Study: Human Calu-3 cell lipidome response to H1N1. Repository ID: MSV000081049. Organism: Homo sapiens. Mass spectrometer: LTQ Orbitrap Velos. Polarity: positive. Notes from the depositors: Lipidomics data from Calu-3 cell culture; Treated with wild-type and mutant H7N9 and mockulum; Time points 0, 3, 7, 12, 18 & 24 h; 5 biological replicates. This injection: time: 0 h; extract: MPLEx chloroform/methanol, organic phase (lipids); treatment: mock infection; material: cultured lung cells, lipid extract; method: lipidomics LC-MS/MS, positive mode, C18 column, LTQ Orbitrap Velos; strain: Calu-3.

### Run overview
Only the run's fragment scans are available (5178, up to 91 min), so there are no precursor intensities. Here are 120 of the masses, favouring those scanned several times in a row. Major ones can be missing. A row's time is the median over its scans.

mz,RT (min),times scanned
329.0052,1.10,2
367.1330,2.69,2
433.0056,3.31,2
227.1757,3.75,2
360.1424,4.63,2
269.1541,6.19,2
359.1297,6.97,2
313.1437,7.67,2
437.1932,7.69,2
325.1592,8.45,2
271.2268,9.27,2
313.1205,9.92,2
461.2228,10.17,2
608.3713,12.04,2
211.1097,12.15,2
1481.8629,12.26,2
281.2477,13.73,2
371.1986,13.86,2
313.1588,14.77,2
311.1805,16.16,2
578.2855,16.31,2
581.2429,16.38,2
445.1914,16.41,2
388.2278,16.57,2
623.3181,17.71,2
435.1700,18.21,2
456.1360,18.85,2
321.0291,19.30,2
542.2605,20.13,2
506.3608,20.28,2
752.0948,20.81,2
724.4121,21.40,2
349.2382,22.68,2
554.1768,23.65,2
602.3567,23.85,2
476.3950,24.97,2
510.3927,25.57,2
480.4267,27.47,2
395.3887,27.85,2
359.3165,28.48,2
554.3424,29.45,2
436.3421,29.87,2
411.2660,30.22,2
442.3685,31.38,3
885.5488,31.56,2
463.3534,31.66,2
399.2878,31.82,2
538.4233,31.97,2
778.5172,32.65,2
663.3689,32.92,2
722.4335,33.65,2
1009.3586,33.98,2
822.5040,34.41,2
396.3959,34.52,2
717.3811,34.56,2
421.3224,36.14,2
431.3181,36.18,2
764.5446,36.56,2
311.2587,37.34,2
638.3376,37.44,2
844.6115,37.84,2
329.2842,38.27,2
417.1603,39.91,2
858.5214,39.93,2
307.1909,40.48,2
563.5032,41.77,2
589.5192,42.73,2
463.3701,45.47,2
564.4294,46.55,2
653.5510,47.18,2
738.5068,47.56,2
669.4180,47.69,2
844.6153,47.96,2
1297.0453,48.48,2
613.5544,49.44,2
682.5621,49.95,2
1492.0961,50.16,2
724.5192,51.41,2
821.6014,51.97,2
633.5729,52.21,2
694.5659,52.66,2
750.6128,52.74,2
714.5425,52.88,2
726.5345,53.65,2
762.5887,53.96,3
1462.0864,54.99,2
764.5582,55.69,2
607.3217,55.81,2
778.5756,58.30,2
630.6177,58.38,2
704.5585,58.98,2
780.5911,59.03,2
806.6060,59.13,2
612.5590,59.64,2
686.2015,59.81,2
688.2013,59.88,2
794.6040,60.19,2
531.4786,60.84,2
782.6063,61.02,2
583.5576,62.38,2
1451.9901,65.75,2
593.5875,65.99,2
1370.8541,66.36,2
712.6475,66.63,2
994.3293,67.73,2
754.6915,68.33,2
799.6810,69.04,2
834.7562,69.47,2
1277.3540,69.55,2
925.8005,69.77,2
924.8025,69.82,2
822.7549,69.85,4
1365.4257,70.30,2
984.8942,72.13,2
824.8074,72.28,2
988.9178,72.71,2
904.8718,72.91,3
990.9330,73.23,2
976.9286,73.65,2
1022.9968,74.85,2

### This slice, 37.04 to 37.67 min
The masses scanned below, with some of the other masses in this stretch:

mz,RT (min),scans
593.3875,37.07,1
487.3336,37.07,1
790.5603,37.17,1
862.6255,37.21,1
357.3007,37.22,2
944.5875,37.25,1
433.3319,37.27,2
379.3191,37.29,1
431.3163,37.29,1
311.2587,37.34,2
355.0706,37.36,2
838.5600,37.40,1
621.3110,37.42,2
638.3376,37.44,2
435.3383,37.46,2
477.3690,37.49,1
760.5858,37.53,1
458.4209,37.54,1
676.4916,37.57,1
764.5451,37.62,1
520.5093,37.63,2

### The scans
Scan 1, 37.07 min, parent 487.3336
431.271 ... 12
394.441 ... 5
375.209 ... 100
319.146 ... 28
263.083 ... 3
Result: Ion C30H48O3P+, likely [M+H]+ of C30H47O3P; structure open. Class: Benzene and substituted derivatives.
Peaks: 319.146 C18H24O3P+; 375.209 C22H32O3P+; 431.271 C26H40O3P+ (C4H8 lost)
Ranked candidates for C30H47O3P [M+H]+: CCP(=O)(Oc1ccc(C(C)(C)C)cc1C(C)(C)C)Oc1ccc(C(C)(C)C)cc1C(C)(C)C (in silico), p=0.08; bis(2,4-ditert-butyl-6-methylphenyl) hydrogen phosphite, Cc1cc(C(C)(C)C)cc(C(C)(C)C)c1OP(O)Oc1c(C)cc(C(C)(C)C)cc1C(C)(C)C, p=0.06; bis(2,4-ditert-butylphenyl) ethyl phosphite, CCOP(Oc1ccc(C(C)(C)C)cc1C(C)(C)C)Oc1ccc(C(C)(C)C)cc1C(C)(C)C, p=0.04; bis(2,6-ditert-butyl-4-methylphenyl) hydrogen phosphite, Cc1cc(C(C)(C)C)c(OP(O)Oc2c(C(C)(C)C)cc(C)cc2C(C)(C)C)c(C(C)(C)C)c1, p=0.04; something else, p=0.78

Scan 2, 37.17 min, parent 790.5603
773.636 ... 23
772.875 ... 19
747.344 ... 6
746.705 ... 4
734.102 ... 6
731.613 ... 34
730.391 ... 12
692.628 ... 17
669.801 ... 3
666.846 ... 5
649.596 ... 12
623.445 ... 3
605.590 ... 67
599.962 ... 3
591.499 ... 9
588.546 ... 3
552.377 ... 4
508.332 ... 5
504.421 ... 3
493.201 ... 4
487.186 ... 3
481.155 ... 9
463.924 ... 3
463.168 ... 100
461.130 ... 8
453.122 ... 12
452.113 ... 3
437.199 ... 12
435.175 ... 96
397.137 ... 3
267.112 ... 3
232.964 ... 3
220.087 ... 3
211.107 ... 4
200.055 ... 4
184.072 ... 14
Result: Ion formula probably C42H81NO10P+.

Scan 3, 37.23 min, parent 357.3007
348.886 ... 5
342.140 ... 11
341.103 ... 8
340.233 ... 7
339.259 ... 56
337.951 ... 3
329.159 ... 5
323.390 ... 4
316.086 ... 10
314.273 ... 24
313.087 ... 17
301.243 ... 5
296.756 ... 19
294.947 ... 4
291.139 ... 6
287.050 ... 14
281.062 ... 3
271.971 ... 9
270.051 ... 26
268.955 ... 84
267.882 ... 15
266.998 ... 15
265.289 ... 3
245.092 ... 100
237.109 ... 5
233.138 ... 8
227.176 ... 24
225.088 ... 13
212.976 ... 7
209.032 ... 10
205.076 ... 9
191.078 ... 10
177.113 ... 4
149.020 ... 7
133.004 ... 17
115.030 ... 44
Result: Ion formula probably C21H41O4+. This scan alone may not settle the call. Much of the strong signal is not assigned to this ion.

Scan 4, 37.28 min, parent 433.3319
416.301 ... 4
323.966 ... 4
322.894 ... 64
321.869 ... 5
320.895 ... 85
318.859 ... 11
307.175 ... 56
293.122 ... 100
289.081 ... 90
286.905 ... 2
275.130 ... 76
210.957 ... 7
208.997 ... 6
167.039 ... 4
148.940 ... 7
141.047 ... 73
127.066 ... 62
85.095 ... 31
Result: Ion formula probably C27H45O4+. This scan alone may not settle the call. Much of the strong signal is not assigned to this ion.

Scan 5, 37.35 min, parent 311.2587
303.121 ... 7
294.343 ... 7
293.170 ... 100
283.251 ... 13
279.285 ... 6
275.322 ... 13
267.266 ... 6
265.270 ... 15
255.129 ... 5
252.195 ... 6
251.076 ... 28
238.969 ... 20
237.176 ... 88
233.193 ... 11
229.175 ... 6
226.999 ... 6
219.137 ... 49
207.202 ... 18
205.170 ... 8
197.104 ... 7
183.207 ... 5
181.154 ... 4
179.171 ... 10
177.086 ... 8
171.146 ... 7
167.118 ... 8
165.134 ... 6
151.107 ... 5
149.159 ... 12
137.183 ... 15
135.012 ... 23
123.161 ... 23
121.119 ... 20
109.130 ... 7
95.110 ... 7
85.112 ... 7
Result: Composition C19H35O3+; not identified further. This scan alone may not settle the call. Much of the strong signal is not assigned to this ion.

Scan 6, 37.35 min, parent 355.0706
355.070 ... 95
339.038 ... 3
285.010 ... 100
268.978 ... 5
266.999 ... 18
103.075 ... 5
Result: Likely siloxane background ion.

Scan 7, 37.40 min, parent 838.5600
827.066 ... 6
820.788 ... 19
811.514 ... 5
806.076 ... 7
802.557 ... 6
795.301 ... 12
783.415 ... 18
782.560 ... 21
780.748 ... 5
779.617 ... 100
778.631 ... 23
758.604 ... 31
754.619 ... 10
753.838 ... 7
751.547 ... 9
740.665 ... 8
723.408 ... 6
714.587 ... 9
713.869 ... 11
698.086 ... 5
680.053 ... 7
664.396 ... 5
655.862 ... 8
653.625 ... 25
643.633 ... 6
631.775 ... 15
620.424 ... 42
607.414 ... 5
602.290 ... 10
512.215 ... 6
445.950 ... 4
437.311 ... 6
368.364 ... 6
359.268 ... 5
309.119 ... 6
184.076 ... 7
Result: Ion formula probably C46H81NO10P+. Much of the strong signal is not assigned to this ion.

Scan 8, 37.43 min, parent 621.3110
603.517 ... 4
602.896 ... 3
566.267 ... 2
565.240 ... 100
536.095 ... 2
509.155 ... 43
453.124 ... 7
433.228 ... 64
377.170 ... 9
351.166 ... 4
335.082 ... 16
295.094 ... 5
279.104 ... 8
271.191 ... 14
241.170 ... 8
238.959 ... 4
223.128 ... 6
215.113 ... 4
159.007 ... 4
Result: Composition C33H51O7P2+; not identified further. This scan alone may not settle the call.

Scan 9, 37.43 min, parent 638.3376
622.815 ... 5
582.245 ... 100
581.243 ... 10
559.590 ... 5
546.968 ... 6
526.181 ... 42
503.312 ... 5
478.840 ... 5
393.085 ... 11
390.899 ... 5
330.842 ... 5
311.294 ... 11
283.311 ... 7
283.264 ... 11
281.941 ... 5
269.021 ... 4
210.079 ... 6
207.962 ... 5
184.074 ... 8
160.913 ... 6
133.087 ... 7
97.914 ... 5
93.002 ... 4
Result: Ion formula probably C33H54NO7P2+. This ion alone may not settle the call. Much of the strong signal is not assigned to this ion.

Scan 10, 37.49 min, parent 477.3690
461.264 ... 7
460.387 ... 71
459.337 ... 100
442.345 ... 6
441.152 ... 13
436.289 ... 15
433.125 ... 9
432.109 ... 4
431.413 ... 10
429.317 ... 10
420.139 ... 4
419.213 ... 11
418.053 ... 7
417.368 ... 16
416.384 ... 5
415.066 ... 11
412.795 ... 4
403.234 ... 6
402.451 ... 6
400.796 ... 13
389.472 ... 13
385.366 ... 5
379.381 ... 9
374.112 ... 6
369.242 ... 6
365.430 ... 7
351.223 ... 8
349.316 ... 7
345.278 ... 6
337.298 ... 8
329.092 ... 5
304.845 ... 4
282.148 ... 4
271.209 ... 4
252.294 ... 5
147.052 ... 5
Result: Ion formula probably C28H49N2O4+. This scan alone may not settle the call.

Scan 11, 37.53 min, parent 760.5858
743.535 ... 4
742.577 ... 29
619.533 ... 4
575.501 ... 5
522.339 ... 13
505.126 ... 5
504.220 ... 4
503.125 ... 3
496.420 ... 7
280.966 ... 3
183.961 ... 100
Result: Composition C42H83NO8P+; not identified further. Much of the strong signal is not assigned to this ion.

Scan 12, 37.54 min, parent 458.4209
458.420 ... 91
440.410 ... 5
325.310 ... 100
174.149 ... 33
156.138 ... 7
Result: Ion C27H56NO4+, likely [M+H]+ of C27H55NO4; structure open. Class: Fatty Acyls.
Peaks: 156.138 C9H18NO+; 174.149 C9H20NO2+; 325.310 C21H41O2+; 440.410 C27H54NO3+ (H2O lost); 458.420 C27H56NO4+ (precursor)
Ranked candidates for C27H55NO4 [M+H]+: CCCCCCCCCCCCCCCCCC(=O)OC(C)CN(CC(C)O)CC(C)O (in silico), p=0.10; something else, p=0.90

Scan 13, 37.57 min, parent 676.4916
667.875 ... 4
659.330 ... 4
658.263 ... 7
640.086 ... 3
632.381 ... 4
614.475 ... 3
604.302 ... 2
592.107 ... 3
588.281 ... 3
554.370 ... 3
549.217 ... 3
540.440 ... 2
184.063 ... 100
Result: Ion formula probably C36H71NO8P+. This scan alone may not settle the call.

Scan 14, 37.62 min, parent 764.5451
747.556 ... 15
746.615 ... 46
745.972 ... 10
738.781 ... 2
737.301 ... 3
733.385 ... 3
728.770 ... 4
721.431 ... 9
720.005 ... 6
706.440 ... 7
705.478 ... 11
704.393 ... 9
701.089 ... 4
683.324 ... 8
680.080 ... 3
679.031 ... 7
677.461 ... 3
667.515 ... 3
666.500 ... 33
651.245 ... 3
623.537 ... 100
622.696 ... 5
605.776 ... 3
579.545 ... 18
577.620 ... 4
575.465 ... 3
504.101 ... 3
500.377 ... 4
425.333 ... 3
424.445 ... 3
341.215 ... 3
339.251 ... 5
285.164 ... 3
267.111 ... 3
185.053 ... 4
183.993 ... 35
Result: Ion formula probably C40H79NO10P+. This scan alone may not settle the call.
Peaks: 623.537 C35H76O6P+; 666.500 C39H71O6P+•

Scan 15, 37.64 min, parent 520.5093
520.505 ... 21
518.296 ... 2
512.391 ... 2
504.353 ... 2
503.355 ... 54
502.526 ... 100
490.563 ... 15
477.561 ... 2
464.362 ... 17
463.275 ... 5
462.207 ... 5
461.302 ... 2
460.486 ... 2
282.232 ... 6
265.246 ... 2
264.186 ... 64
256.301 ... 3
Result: Composition C34H66NO2+; not identified further. This scan alone may not settle the call. Much of the strong signal is not assigned to this ion.

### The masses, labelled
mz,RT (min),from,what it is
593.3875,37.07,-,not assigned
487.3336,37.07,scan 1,probably C30H47O3P [M+H]+
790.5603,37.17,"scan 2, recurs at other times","tentatively C42H81NO10P+ (perhaps background, or a peak's tail)"
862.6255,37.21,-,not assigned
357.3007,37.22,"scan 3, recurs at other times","tentatively C21H41O4+ (the spectrum may be mixed) (perhaps background, or a peak's tail)"
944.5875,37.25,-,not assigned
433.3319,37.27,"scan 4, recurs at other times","tentatively C27H45O4+ (the spectrum may be mixed) (perhaps background, or a peak's tail)"
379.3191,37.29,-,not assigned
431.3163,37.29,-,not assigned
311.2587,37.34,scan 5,probably C19H35O3+ (the spectrum may be mixed)
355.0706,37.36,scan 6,probably a siloxane background ion
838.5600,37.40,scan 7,tentatively C46H81NO10P+ (the spectrum may be mixed)
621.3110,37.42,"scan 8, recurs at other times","probably C33H51O7P2+ (perhaps background, or a peak's tail)"
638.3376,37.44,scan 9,tentatively C33H54NO7P2+ (the spectrum may be mixed)
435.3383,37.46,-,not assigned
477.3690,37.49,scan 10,tentatively C28H49N2O4+
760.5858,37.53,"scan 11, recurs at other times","probably C42H83NO8P+ (the spectrum may be mixed) (perhaps background, or a peak's tail)"
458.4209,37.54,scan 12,probably C27H55NO4 [M+H]+
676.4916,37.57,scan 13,tentatively C36H71NO8P+
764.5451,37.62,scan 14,tentatively C40H79NO10P+
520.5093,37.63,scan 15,probably C34H66NO2+ (the spectrum may be mixed)